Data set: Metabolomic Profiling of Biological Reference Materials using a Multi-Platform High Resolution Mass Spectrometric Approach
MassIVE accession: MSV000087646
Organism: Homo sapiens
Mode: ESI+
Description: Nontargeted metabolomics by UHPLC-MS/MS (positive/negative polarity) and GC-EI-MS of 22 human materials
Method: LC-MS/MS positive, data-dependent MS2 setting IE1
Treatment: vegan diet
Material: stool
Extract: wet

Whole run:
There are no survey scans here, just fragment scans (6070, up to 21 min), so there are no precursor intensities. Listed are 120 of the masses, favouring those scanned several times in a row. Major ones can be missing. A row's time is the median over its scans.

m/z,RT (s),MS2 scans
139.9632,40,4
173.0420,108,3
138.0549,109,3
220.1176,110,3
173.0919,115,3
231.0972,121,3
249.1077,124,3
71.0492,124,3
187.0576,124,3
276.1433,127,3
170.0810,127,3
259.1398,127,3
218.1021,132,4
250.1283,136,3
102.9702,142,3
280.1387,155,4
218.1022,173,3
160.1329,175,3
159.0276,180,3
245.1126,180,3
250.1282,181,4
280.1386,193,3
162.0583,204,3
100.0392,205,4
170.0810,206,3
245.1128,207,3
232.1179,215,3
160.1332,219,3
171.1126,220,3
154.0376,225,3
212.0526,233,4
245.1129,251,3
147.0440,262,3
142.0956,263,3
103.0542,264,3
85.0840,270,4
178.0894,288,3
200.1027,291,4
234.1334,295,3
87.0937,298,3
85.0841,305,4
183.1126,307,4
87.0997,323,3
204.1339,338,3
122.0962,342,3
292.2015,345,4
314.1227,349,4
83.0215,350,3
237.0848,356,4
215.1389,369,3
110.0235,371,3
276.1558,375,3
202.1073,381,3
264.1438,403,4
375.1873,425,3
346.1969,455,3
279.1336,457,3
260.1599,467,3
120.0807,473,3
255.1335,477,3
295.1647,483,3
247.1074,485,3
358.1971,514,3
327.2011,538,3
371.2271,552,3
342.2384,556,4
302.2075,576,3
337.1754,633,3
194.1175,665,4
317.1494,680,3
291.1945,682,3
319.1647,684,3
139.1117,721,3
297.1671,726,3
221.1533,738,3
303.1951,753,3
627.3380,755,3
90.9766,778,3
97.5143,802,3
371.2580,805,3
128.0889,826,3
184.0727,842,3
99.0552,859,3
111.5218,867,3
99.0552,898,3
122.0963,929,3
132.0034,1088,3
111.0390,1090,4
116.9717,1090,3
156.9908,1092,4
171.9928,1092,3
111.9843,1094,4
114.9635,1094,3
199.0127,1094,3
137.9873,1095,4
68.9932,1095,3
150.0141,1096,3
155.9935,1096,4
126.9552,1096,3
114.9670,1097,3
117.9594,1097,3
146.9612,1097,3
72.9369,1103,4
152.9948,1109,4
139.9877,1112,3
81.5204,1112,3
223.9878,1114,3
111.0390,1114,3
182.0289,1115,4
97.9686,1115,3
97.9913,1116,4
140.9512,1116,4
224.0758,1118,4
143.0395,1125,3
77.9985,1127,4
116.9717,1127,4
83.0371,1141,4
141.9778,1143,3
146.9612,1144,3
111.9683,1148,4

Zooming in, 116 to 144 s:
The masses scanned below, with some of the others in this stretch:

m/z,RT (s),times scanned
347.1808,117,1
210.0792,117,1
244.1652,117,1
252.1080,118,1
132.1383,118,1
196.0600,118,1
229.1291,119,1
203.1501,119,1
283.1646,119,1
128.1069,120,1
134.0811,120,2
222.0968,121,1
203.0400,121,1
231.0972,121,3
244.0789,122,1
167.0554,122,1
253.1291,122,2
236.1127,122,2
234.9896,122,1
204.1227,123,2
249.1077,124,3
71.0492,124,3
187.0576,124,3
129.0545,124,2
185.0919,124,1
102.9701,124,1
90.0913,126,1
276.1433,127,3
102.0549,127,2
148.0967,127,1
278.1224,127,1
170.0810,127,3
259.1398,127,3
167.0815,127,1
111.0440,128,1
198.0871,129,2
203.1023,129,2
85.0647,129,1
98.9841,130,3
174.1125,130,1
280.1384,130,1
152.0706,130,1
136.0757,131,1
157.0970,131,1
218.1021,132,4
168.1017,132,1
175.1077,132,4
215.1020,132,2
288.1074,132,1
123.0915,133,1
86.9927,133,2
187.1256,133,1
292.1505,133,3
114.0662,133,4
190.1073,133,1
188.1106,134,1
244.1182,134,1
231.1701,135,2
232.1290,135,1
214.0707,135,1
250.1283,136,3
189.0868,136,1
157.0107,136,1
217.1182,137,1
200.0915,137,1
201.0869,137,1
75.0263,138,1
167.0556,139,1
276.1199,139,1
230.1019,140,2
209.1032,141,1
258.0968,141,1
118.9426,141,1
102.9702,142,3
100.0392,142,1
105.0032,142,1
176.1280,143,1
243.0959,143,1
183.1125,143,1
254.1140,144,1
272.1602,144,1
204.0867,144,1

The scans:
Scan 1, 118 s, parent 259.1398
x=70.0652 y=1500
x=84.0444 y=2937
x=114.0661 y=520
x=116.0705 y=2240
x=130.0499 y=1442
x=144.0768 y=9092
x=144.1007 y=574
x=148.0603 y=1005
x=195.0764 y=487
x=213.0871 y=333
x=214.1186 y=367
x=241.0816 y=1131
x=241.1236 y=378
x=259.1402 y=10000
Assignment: Ion C10H19N4O4+, likely [M+H]+ of C10H18N4O4; structure open. Confidence 0.74.
Fragment ions:
259.1402 = precursor
214.1186 = C9H16N3O3+ (CH3NO lost)
195.0764 = C9H11N2O3+
148.0603 = C5H10NO4+ (C5H9N3 lost)
144.0768 = C5H10N3O2+ (C5H9NO2 lost)
130.0499 = C5H8NO3+ (C5H11N3O lost)
116.0705 = C5H10NO2+ (C5H9N3O2 lost)
114.0661 = C4H8N3O+ (C6H11NO3 lost)
84.0444 = C4H6NO+ (C6H13N3O3 lost)
70.0652 = C4H8N+ (C6H11N3O4 lost)

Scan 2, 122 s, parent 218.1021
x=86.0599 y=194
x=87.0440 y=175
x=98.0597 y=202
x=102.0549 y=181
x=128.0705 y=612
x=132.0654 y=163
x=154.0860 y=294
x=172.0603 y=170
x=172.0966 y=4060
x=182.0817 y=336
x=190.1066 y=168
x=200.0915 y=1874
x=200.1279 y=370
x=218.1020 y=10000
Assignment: Ion C9H16NO5+, likely [M+H]+ of C9H15NO5; structure open. Confidence 0.72.
Fragment ions:
218.1020 = precursor
200.0915 = C9H14NO4+ (H2O lost)
190.1066 = C8H16NO4+ (CO lost)
182.0817 = C9H12NO3+ (2 H2O lost)
172.0966 = C8H14NO3+ (CH2O2 lost)
172.0603 = C7H10NO4+ (C2H6O lost)
154.0860 = C8H12NO2+ (CH2O2 + H2O lost)
132.0654 = C5H10NO3+ (C4H6O2 lost)
128.0705 = C6H10NO2+ (C3H6O3 lost)
102.0549 = C4H8NO2+ (C5H8O3 lost)
98.0597 = C5H8NO+ (C4H8O4 lost)
87.0440 = C4H7O2+ (C5H9NO3 lost)
86.0599 = C4H8NO+ (C5H8O4 lost)
Ranked candidates:
CC(C(=O)O)N1CC(O)C(O)C(O)C1CO as [M+H-H2O]+ 7%
O=C(O)C1CCC(O)C2C(O)C(O)CN12 as [M+H]+ 6%
none of these 87%

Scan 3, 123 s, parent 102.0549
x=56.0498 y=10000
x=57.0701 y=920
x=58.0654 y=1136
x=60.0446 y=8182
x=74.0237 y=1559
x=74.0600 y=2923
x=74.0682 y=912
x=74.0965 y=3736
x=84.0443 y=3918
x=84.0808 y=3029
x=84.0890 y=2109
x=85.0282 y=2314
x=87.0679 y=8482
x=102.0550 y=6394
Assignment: The ion is C4H8NO2+. Confidence 1.00.
Fragment ions:
102.0550 = precursor
85.0282 = C4H5O2+ (NH3 lost)
84.0443 = C4H6NO+ (H2O lost)
74.0600 = C3H8NO+ (CO lost)
74.0237 = C2H4NO2+ (C2H4 lost)
60.0446 = C2H6NO+ (C2H2O lost)
58.0654 = C3H8N+ (CO2 lost)
56.0498 = C3H6N+ (CH2O2 lost)

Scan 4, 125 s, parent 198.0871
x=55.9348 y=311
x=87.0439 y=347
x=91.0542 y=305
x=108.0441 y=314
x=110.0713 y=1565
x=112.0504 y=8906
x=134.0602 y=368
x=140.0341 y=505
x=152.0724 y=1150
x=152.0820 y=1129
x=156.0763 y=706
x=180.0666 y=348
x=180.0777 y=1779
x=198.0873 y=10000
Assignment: [M+H]+ of C8H11N3O3; best candidate, uncertain: N-Acetylhistidine, CC(=O)NC(Cc1cnc[nH]1)C(=O)O. Confidence 0.52.
Fragment ions:
198.0873 = precursor
180.0777 = C8H10N3O2+ (H2O lost)
156.0763 = C6H10N3O2+ (C2H2O lost)
152.0820 = C7H10N3O+ (CH2O2 lost)
140.0341 = C6H6NO3+ (C2H6N2 lost)
112.0504 = C4H6N3O+ (C4H6O2 lost)
110.0713 = C5H8N3+ (C3H4O3 lost)
Ranked candidates for C8H11N3O3 [M+H]+:
N-Acetylhistidine, CC(=O)NC(Cc1cnc[nH]1)C(=O)O 52%
none of these 48%

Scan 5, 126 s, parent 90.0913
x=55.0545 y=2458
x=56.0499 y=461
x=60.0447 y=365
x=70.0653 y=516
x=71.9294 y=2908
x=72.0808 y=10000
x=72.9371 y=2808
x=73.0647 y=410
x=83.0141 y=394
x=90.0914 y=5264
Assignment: Ion C4H12NO+, likely [M+H]+ of C4H11NO; structure open. This scan alone may not settle the call. Confidence 0.86.
Fragment ions:
90.0914 = precursor
73.0647 = C4H9O+ (NH3 lost)
72.0808 = C4H10N+ (H2O lost)
56.0499 = C3H6N+
55.0545 = C4H7+ (H2O + NH3 lost)
Ranked candidates for C4H11NO [M+H]+:
4-Amino-1-butanol, NCCCCO 22%
2-Amino-2-methylpropan-1-ol, CC(C)(N)CO 3%
none of these 75%

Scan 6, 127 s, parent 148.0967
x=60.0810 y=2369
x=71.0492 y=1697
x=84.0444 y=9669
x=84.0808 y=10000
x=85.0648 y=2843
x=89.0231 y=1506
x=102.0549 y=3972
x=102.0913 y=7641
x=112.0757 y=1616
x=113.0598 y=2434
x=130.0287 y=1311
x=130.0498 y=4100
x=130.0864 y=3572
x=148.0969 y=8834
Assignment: The ion is C6H14NO3+. Confidence 1.00.
Fragment ions:
148.0969 = precursor
130.0864 = C6H12NO2+ (H2O lost)
113.0598 = C6H9O2+ (H2O + NH3 lost)
112.0757 = C6H10NO+ (2 H2O lost)
102.0913 = C5H12NO+ (CH2O2 lost)
102.0549 = C4H8NO2+ (C2H6O lost)
89.0231 = C3H5O3+ (C3H9N lost)
85.0648 = C5H9O+ (CH5NO2 lost)
84.0808 = C5H10N+ (CH2O2 + H2O lost)
84.0444 = C4H6NO+
71.0492 = C4H7O+ (C2H7NO2 lost)
60.0810 = C3H10N+ (C3H4O3 lost)

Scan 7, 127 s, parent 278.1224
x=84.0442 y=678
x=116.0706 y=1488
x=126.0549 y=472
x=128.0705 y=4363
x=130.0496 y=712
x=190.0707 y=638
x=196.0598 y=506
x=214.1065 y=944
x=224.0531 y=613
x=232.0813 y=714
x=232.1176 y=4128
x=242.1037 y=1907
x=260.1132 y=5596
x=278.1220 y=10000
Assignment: Ion C11H20NO7+, likely [M+H]+ of C11H19NO7; structure open. Confidence 0.92.
Fragment ions:
278.1220 = precursor
260.1132 = C11H18NO6+ (H2O lost)
232.1176 = C10H18NO5+ (CH2O2 lost)
232.0813 = C9H14NO6+ (C2H6O lost)
214.1065 = C10H16NO4+ (CH2O2 + H2O lost)
196.0598 = C9H10NO4+
190.0707 = C7H12NO5+ (C4H8O2 lost)
130.0496 = C5H8NO3+ (C6H12O4 lost)
128.0705 = C6H10NO2+ (C5H10O5 lost)
126.0549 = C6H8NO2+ (C5H12O5 lost)
116.0706 = C5H10NO2+ (C6H10O5 lost)
84.0442 = C4H6NO+ (C7H14O6 lost)
Ranked candidates for C11H19NO7 [M+H]+:
N-(1-Deoxy-1-fructosyl)proline, O=C(O)C1CCCN1CC1(O)OC(CO)C(O)C1O 26%
O=C(O)C1CCCN1CC1(O)OCC(O)C(O)C1O 16%
O=C(OCC1OC(O)C(O)C(O)C1O)C1CCCN1 4%
O=CC(O)C(O)C(O)C(O)CN1CCCC1C(=O)O (in silico) 4%
none of these 50%

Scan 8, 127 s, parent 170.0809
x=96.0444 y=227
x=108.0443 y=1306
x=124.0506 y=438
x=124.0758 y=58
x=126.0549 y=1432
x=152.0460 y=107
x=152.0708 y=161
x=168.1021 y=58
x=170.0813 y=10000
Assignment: The ion is C8H12NO3+. Confidence 1.00.
Fragment ions:
170.0813 = precursor
152.0708 = C8H10NO2+ (H2O lost)
126.0549 = C6H8NO2+ (C2H4O lost)
124.0758 = C7H10NO+ (CH2O2 lost)
108.0443 = C6H6NO+ (C2H6O2 lost)
96.0444 = C5H6NO+ (C3H6O2 lost)
Ranked candidates for C8H11NO3 [M+H]+:
1-(2-hydroxyethyl)-2-(hydroxymethyl)pyridin-4-one, O=c1ccn(CCO)c(CO)c1 10%
none of these 90%

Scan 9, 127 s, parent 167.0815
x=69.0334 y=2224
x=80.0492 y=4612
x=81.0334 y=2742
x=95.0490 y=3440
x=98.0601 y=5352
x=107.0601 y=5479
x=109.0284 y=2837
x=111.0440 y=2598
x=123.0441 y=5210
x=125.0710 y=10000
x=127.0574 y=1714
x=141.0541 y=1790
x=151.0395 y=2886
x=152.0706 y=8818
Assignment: Ion C8H11N2O2+, likely [M+H]+ of C8H10N2O2; structure open. Confidence 0.79.
Fragment ions:
125.0710 = C6H9N2O+ (C2H2O lost)
123.0441 = C7H7O2+ (CH4N2 lost)
111.0440 = C6H7O2+ (C2H4N2 lost)
109.0284 = C6H5O2+ (C2H6N2 lost)
107.0601 = C6H7N2+ (C2H4O2 lost)
98.0601 = C5H8NO+ (C3H3NO lost)
95.0490 = C6H7O+ (C2H4N2O lost)
81.0334 = C5H5O+ (C3H6N2O lost)
80.0492 = C5H6N+ (C3H5NO2 lost)
69.0334 = C4H5O+ (C4H6N2O lost)
Ranked candidates for C8H10N2O2 [M+H]+:
N-(5-methyl-6-oxo-1H-pyridin-3-yl)acetamide, CC(=O)Nc1c[nH]c(=O)c(C)c1 31%
none of these 69%

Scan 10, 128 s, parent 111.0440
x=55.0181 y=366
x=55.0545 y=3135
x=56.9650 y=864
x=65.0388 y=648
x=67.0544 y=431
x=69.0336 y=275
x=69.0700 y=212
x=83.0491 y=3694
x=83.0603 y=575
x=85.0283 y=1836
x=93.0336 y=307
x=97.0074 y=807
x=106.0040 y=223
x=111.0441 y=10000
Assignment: The ion is C6H7O2+. Confidence 1.00.
Fragment ions:
111.0441 = precursor
93.0336 = C6H5O+ (H2O lost)
85.0283 = C4H5O2+ (C2H2 lost)
83.0491 = C5H7O+ (CO lost)
69.0336 = C4H5O+ (C2H2O lost)
67.0544 = C5H7+ (CO2 lost)
65.0388 = C5H5+ (CH2O2 lost)
55.0545 = C4H7+ (C2O2 lost)
55.0181 = C3H3O+ (C3H4O lost)

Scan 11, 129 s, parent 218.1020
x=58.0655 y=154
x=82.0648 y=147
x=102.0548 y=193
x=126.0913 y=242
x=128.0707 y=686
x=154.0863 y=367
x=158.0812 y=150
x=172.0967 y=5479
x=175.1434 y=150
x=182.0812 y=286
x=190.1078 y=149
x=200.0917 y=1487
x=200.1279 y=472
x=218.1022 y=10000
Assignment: Level 3: related to the [M+H]+ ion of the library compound, CCC(NC(C(=O)O)C(C)O)C(=O)O, with +C (+12.0000 Da). That gives C9H15NO5 ([M+H]+). The scaffold is a hypothesis.
Fragment ions:
218.1022 = precursor
200.0917 = C9H14NO4+ (H2O lost)
182.0812 = C9H12NO3+ (2 H2O lost)
172.0967 = C8H14NO3+ (CH2O2 lost)
154.0863 = C8H12NO2+ (CH2O2 + H2O lost)
128.0707 = C6H10NO2+ (C3H6O3 lost)
126.0913 = C7H12NO+ (C2H4O4 lost)
102.0548 = C4H8NO2+ (C5H8O3 lost)

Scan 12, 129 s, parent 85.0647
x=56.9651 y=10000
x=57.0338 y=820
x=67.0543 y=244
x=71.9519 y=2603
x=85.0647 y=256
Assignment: Ion C5H9O+, likely [M+H]+ of C5H8O; structure open. Much of the strong signal is not assigned to this ion.

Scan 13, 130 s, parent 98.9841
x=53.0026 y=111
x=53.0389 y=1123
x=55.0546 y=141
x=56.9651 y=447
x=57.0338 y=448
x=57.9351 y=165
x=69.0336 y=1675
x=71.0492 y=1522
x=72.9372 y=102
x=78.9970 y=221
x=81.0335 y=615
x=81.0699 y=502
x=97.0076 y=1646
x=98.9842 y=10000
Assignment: Unknown.

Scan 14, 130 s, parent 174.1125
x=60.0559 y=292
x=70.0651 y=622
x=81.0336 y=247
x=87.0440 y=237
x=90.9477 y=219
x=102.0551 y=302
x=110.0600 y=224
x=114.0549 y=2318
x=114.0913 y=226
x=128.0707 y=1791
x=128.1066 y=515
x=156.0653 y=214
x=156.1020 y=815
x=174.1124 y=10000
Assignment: Ion C8H16NO3+, likely [M+H]+ of C8H15NO3; structure open. Confidence 0.89.
Fragment ions:
174.1124 = precursor
156.1020 = C8H14NO2+ (H2O lost)
128.1066 = C7H14NO+ (CH2O2 lost)
128.0707 = C6H10NO2+ (C2H6O lost)
114.0913 = C6H12NO+ (C2H4O2 lost)
114.0549 = C5H8NO2+ (C3H8O lost)
110.0600 = C6H8NO+
102.0551 = C4H8NO2+ (C4H8O lost)
87.0440 = C4H7O2+ (C4H9NO lost)
81.0336 = C5H5O+
70.0651 = C4H8N+ (C4H8O3 lost)

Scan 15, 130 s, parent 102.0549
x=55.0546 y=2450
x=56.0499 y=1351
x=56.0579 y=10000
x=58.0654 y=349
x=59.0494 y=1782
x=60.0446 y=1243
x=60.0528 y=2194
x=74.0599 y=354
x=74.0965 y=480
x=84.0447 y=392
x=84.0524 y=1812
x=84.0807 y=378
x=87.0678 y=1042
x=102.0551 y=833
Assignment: Ion C4H8NO2+, likely [M+H]+ of C4H7NO2; structure open.

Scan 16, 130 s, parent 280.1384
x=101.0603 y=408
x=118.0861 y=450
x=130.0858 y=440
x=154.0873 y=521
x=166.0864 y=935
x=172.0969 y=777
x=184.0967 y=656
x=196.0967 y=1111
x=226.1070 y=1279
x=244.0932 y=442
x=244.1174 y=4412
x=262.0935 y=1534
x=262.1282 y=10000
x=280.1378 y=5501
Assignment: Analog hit: a known compound | CC(O)CNC(C=O)C(O)C(O)C(O)CO | [M+H]+ | delta +42.0106 | +C2H2O. Ion C11H22NO7+, neutral C11H21NO7. The scaffold is a hypothesis.
Fragment ions:
280.1378 = precursor
262.1282 = C11H20NO6+ (H2O lost)
244.1174 = C11H18NO5+ (2 H2O lost)
226.1070 = C11H16NO4+ (3 H2O lost)
196.0967 = C10H14NO3+
184.0967 = C9H14NO3+
172.0969 = C8H14NO3+ (C3H8O4 lost)
166.0864 = C9H12NO2+
130.0858 = C6H12NO2+ (C5H10O5 lost)
118.0861 = C5H12NO2+ (C6H10O5 lost)

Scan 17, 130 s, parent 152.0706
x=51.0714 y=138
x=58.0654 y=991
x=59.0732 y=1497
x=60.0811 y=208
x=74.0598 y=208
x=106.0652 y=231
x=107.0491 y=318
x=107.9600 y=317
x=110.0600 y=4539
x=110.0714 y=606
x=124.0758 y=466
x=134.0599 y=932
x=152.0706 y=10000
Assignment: The ion is C8H10NO2+. Confidence 1.00.
Fragment ions:
152.0706 = precursor
134.0599 = C8H8NO+ (H2O lost)
124.0758 = C7H10NO+ (CO lost)
110.0600 = C6H8NO+ (C2H2O lost)
107.0491 = C7H7O+ (CH3NO lost)
106.0652 = C7H8N+ (CH2O2 lost)

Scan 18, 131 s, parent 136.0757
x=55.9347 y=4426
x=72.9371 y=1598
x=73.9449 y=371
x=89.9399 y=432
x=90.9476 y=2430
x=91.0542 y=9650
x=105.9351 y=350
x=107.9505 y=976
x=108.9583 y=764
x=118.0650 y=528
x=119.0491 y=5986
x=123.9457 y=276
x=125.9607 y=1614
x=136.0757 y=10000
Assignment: The ion is C8H10NO+. Confidence 1.00.
Fragment ions:
136.0757 = precursor
119.0491 = C8H7O+ (NH3 lost)
118.0650 = C8H8N+ (H2O lost)
91.0542 = C7H7+ (CH3NO lost)

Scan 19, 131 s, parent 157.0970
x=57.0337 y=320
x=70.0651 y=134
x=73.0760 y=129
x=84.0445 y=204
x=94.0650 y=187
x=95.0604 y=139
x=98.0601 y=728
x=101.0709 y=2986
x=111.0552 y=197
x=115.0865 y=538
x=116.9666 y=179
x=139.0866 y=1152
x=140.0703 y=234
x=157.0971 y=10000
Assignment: The ion is C7H13N2O2+. Confidence 0.99.
Fragment ions:
157.0971 = precursor
140.0703 = C7H10NO2+ (NH3 lost)
139.0866 = C7H11N2O+ (H2O lost)
115.0865 = C5H11N2O+ (C2H2O lost)
111.0552 = C5H7N2O+ (C2H6O lost)
101.0709 = C4H9N2O+ (C3H4O lost)
98.0601 = C5H8NO+ (C2H5NO lost)
95.0604 = C5H7N2+ (C2H6O2 lost)
94.0650 = C6H8N+ (CH5NO2 lost)
84.0445 = C4H6NO+ (C3H7NO lost)
73.0760 = C3H9N2+ (C4H4O2 lost)
70.0651 = C4H8N+ (C3H5NO2 lost)
57.0337 = C3H5O+ (C4H8N2O lost)

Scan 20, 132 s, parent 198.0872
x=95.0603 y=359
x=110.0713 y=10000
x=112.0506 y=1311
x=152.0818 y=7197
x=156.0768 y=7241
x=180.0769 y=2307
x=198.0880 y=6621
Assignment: Putatively N-Acetylhistidine (C8H11N3O3, [M+H]+): CC(=O)NC(Cc1cnc[nH]1)C(=O)O.
Fragment ions:
198.0880 = precursor
180.0769 = C8H10N3O2+ (H2O lost)
156.0768 = C6H10N3O2+ (C2H2O lost)
152.0818 = C7H10N3O+ (CH2O2 lost)
110.0713 = C5H8N3+ histidine immonium
95.0603 = C5H7N2+ (C3H5NO3 lost)

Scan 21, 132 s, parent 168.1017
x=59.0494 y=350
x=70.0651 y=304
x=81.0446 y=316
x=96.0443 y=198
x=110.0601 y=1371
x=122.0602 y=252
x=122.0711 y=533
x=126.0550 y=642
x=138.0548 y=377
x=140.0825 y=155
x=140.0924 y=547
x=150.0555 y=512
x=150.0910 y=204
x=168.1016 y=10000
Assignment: Ion C9H14NO2+, likely [M+H]+ of C9H13NO2; structure open. Confidence 0.74.
Fragment ions:
168.1016 = precursor
150.0910 = C9H12NO+ (H2O lost)
138.0548 = C7H8NO2+ (C2H6 lost)
126.0550 = C6H8NO2+ (C3H6 lost)
122.0602 = C7H8NO+ (C2H6O lost)
110.0601 = C6H8NO+ (C3H6O lost)
96.0443 = C5H6NO+ (C4H8O lost)
70.0651 = C4H8N+ (C5H6O2 lost)
59.0494 = C3H7O+ (C6H7NO lost)

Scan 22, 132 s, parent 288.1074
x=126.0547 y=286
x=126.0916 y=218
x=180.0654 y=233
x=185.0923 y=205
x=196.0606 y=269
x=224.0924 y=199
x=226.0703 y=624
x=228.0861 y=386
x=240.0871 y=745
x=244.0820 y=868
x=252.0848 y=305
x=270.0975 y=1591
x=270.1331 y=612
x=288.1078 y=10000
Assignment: Best ion formula, uncertain: C12H18NO7+. Confidence 0.89.
Fragment ions:
288.1078 = precursor
270.0975 = C12H16NO6+ (H2O lost)
244.0820 = C10H14NO6+ (C2H4O lost)
240.0871 = C11H14NO5+ (CH4O2 lost)
228.0861 = C10H14NO5+ (C2H4O2 lost)
226.0703 = C10H12NO5+ (C2H6O2 lost)
224.0924 = C11H14NO4+ (CH2O2 + H2O lost)
196.0606 = C9H10NO4+ (C3H8O3 lost)
180.0654 = C9H10NO3+ (C3H8O4 lost)
126.0916 = C7H12NO+ (C5H6O6 lost)
126.0547 = C6H8NO2+ (C6H10O5 lost)

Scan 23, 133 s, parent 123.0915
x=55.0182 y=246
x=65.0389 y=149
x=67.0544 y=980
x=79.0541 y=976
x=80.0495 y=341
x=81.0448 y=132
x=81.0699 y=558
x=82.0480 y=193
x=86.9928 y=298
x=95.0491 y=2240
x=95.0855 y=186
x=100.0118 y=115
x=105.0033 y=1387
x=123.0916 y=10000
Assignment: Ion C7H11N2+, likely [M+H]+ of C7H10N2; structure open.

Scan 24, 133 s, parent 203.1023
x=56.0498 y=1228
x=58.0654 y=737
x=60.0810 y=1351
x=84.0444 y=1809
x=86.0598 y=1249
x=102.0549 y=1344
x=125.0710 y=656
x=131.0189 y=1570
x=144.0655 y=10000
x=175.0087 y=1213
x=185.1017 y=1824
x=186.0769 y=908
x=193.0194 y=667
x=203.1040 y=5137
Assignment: Ion C8H15N2O4+, likely [M+H]+ of C8H14N2O4; structure open. Confidence 0.91.
Fragment ions:
203.1040 = precursor
186.0769 = C8H12NO4+ (NH3 lost)
144.0655 = C6H10NO3+ (C2H5NO lost)
125.0710 = C6H9N2O+ (C2H6O3 lost)
102.0549 = C4H8NO2+ (C4H7NO2 lost)
86.0598 = C4H8NO+ (C4H7NO3 lost)
84.0444 = C4H6NO+ (C4H9NO3 lost)
60.0810 = C3H10N+ (C5H5NO4 lost)
58.0654 = C3H8N+ (C5H7NO4 lost)
56.0498 = C3H6N+ (C5H9NO4 lost)

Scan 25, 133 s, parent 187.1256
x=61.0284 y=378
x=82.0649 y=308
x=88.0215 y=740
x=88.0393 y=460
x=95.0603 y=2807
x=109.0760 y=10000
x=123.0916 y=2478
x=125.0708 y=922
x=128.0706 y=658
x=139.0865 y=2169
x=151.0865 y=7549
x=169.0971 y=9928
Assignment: No confident match or formula.

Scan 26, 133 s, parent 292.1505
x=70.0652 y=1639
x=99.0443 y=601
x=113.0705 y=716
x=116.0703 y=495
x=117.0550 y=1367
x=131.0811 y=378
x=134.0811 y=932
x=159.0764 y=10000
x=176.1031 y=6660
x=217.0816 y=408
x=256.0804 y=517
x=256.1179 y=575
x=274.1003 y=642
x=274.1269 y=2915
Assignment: Tentative formulas, best first: C11H22N3O6+, score 0.15. Small ions: 159.0764 C6H11N2O3+, 134.0811 C5H12NO3+, 117.0550 C5H9O3+, 113.0705 C5H9N2O+, 99.0443 C5H7O2+, 70.0652 C4H8N+. Possible markers: 70.0652 (proline immonium).

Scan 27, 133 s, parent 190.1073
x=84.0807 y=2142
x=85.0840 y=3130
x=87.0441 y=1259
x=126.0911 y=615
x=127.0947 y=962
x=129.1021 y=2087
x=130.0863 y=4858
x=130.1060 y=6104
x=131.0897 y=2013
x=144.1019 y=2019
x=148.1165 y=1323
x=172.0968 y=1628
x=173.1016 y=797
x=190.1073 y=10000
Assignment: The ion is C8H16NO4+.

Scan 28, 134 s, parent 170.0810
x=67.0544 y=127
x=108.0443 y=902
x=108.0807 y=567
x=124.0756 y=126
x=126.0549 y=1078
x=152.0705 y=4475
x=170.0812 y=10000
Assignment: Ion C8H12NO3+, likely [M+H]+ of C8H11NO3; structure open. Confidence 0.95.
Fragment ions:
170.0812 = precursor
152.0705 = C8H10NO2+ (H2O lost)
126.0549 = C6H8NO2+ (C2H4O lost)
108.0807 = C7H10N+ (CH2O3 lost)
108.0443 = C6H6NO+ (C2H6O2 lost)
Ranked candidates for C8H11NO3 [M+H]+:
pyridoxine, Cc1ncc(CO)c(CO)c1O 38%
none of these 62%

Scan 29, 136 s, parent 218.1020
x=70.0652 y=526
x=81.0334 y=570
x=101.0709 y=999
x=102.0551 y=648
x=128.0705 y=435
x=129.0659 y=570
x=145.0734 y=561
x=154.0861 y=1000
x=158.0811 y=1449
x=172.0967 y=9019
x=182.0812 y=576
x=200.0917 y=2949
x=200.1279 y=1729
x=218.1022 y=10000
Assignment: The ion is C9H16NO5+. Confidence 1.00.
Fragment ions:
218.1022 = precursor
200.0917 = C9H14NO4+ (H2O lost)
182.0812 = C9H12NO3+ (2 H2O lost)
172.0967 = C8H14NO3+ (CH2O2 lost)
158.0811 = C7H12NO3+ (C2H4O2 lost)
154.0861 = C8H12NO2+ (CH2O2 + H2O lost)
128.0705 = C6H10NO2+ (C3H6O3 lost)
102.0551 = C4H8NO2+ (C5H8O3 lost)
81.0334 = C5H5O+ (C4H11NO4 lost)
70.0652 = C4H8N+ (C5H8O5 lost)

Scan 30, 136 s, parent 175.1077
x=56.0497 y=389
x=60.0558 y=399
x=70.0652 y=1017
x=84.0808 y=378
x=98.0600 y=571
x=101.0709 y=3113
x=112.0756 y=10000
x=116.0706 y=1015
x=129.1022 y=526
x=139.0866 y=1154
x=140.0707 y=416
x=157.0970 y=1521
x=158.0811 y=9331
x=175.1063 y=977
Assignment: Ion C7H15N2O3+, likely [M+H]+ of C7H14N2O3; structure open. Confidence 0.80.
Fragment ions:
175.1063 = precursor
158.0811 = C7H12NO3+ (NH3 lost)
157.0970 = C7H13N2O2+ (H2O lost)
140.0707 = C7H10NO2+ (H2O + NH3 lost)
139.0866 = C7H11N2O+ (2 H2O lost)
129.1022 = C6H13N2O+ (CH2O2 lost)
116.0706 = C5H10NO2+ (C2H5NO lost)
112.0756 = C6H10NO+ (CH5NO2 lost)
101.0709 = C4H9N2O+ (C3H6O2 lost)
98.0600 = C5H8NO+ (C2H7NO2 lost)
70.0652 = C4H8N+ (C3H7NO3 lost)
Ranked candidates for C7H14N2O3 [M+H]+:
N-Alpha-Acetyl-Ornithine, CC(=O)NC(CCCN)C(=O)O 20%
4-amino-2-(propanoylamino)butanoic acid, CCC(=O)NC(CCN)C(=O)O 15%
none of these 65%

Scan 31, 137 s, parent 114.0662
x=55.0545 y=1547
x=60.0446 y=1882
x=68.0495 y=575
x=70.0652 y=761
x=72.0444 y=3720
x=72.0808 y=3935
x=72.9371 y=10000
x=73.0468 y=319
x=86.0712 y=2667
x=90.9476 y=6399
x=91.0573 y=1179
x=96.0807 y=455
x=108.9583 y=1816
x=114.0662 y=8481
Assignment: The ion is C4H8N3O+. This scan alone may not settle the call.

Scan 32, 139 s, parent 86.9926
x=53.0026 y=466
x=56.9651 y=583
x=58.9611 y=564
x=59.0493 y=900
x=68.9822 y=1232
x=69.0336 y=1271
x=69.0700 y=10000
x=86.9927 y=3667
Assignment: Mass differences fit H2O to 68.9822.

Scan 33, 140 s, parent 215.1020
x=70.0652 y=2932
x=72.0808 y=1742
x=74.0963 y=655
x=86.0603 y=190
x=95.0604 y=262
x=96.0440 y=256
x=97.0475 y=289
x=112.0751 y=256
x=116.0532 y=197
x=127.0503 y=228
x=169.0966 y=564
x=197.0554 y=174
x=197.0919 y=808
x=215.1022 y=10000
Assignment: The ion is C9H15N2O4+. Confidence 0.93.
Fragment ions:
215.1022 = precursor
197.0919 = C9H13N2O3+ (H2O lost)
169.0966 = C8H13N2O2+ (CH2O2 lost)
127.0503 = C5H7N2O2+ (C4H8O2 lost)
112.0751 = C6H10NO+ (C3H5NO3 lost)
96.0440 = C5H6NO+ (C4H9NO3 lost)
95.0604 = C5H7N2+ (C4H8O4 lost)
86.0603 = C4H8NO+ (C5H7NO3 lost)
74.0963 = C4H12N+ (C5H3NO4 lost)
72.0808 = C4H10N+ (C5H5NO4 lost)
70.0652 = C4H8N+ (C5H7NO4 lost)

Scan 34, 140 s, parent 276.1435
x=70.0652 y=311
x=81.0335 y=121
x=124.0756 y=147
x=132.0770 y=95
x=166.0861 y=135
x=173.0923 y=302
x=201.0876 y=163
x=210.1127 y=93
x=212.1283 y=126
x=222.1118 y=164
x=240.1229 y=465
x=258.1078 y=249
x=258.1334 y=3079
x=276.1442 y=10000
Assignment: Ion C12H22NO6+, likely [M+H]+ of C12H21NO6; structure open. Confidence 0.73.
Fragment ions:
276.1442 = precursor
258.1334 = C12H20NO5+ (H2O lost)
240.1229 = C12H18NO4+ (2 H2O lost)
222.1118 = C12H16NO3+ (3 H2O lost)
212.1283 = C11H18NO3+ (CH2O2 + H2O lost)
166.0861 = C9H12NO2+
124.0756 = C7H10NO+ (C5H12O5 lost)
70.0652 = C4H8N+

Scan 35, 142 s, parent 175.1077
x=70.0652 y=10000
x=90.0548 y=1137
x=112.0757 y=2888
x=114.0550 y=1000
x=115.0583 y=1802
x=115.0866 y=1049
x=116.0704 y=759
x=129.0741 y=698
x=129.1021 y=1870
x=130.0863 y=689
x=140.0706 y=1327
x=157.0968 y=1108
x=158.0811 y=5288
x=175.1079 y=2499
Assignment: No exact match. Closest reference: Citrulline, NC(=O)NCCCC(N)C(=O)O ([M+H]+ 176.1030), shifted by -0.9952 (+CH -N). Likely C7H14N2O3, observed as [M+H]+. The link is tentative.
Fragment ions:
175.1079 = precursor
158.0811 = C7H12NO3+ (NH3 lost)
140.0706 = C7H10NO2+ (H2O + NH3 lost)
129.1021 = C6H13N2O+ (CH2O2 lost)
116.0704 = C5H10NO2+ (C2H5NO lost)
115.0866 = C5H11N2O+ (C2H4O2 lost)
114.0550 = C5H8NO2+ (C2H7NO lost)
112.0757 = C6H10NO+ (CH5NO2 lost)
70.0652 = C4H8N+ (C3H7NO3 lost)

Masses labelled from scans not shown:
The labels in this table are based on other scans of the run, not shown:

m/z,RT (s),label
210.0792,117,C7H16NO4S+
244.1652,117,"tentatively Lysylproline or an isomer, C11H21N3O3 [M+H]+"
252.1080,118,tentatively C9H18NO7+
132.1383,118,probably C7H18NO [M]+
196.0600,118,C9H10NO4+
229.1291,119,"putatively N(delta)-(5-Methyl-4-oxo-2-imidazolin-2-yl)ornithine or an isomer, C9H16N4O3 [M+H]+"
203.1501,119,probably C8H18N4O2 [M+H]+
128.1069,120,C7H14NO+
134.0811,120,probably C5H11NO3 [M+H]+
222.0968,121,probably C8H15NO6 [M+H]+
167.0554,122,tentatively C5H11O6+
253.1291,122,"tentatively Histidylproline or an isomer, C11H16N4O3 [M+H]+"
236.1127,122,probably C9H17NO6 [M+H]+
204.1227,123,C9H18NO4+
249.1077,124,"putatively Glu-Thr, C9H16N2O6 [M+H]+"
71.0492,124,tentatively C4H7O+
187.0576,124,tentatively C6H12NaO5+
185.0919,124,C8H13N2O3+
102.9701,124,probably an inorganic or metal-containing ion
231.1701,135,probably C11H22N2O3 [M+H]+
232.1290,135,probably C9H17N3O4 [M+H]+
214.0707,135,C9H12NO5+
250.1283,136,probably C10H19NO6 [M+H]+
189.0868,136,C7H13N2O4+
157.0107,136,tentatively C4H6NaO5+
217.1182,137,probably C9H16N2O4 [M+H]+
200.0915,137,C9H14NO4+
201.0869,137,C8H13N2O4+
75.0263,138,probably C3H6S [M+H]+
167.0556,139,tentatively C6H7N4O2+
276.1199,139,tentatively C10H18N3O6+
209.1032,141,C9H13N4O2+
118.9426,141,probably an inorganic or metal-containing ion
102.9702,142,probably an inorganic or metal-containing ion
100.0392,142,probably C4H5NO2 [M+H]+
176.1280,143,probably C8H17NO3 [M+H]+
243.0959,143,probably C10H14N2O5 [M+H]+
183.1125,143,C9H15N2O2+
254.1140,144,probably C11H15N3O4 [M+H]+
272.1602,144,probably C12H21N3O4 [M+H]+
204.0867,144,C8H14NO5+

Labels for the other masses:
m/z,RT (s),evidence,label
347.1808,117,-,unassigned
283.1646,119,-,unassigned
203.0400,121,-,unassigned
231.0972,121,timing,probably [M+H-H2O]+ of the molecule that gives 249.1077 (putatively Glu-Thr)
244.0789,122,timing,probably [M+Na]+ of the molecule that gives 222.0968 (C8H15NO6)
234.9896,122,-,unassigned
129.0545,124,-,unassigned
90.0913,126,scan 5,probably C4H11NO [M+H]+
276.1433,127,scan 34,probably C12H21NO6 [M+H]+
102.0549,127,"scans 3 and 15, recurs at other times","probably C4H7NO2 [M+H]+ (perhaps background, or a peak's tail)"
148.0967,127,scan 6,C6H14NO3+
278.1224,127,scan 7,probably C11H19NO7 [M+H]+
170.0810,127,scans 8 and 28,probably C8H11NO3 [M+H]+
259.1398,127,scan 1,probably C10H18N4O4 [M+H]+
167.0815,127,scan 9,probably C8H10N2O2 [M+H]+
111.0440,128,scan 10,C6H7O2+
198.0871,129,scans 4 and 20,"putatively N-Acetylhistidine, C8H11N3O3 [M+H]+"
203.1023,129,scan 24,probably C8H14N2O4 [M+H]+
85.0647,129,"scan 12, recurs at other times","probably C5H8O [M+H]+ (the spectrum may be mixed) (perhaps background, or a peak's tail)"
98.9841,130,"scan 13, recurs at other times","unassigned (perhaps background, or a peak's tail)"
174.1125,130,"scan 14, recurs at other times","probably C8H15NO3 [M+H]+ (perhaps background, or a peak's tail)"
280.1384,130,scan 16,probably C11H21NO7 [M+H]+
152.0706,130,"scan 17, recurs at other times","C8H10NO2+ (perhaps background, or a peak's tail)"
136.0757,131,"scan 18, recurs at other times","C8H10NO+ (perhaps background, or a peak's tail)"
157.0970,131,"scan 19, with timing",probably [M+H-H2O]+ of the molecule that gives 175.1077 (C7H14N2O3)
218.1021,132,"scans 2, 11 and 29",probably C9H15NO5 [M+H]+
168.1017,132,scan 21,probably C9H13NO2 [M+H]+
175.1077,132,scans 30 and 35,probably C7H14N2O3 [M+H]+
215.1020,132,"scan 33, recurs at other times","C9H15N2O4+ (perhaps background, or a peak's tail)"
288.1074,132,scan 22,tentatively C12H18NO7+
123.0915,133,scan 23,probably C7H10N2 [M+H]+
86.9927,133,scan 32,unassigned
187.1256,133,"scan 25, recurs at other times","unassigned (perhaps background, or a peak's tail)"
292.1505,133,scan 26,unassigned
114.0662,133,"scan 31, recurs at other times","probably C4H8N3O+ (perhaps background, or a peak's tail)"
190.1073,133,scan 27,probably C8H16NO4+
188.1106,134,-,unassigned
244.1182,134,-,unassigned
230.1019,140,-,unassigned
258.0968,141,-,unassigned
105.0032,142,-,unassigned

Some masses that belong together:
- At 121 s, 2 masses probably come from one molecule, C8H15NO6: 222.0968 [M+H]+ and 244.0789 [M+Na]+.
- At 124 s, 2 masses probably come from one molecule, putatively Glu-Thr (C9H16N2O6): 249.1077 [M+H]+ and 231.0972 [M+H-H2O]+.
- At 132 s, 2 masses probably come from one molecule, C7H14N2O3: 175.1077 [M+H]+ and 157.0970 [M+H-H2O]+.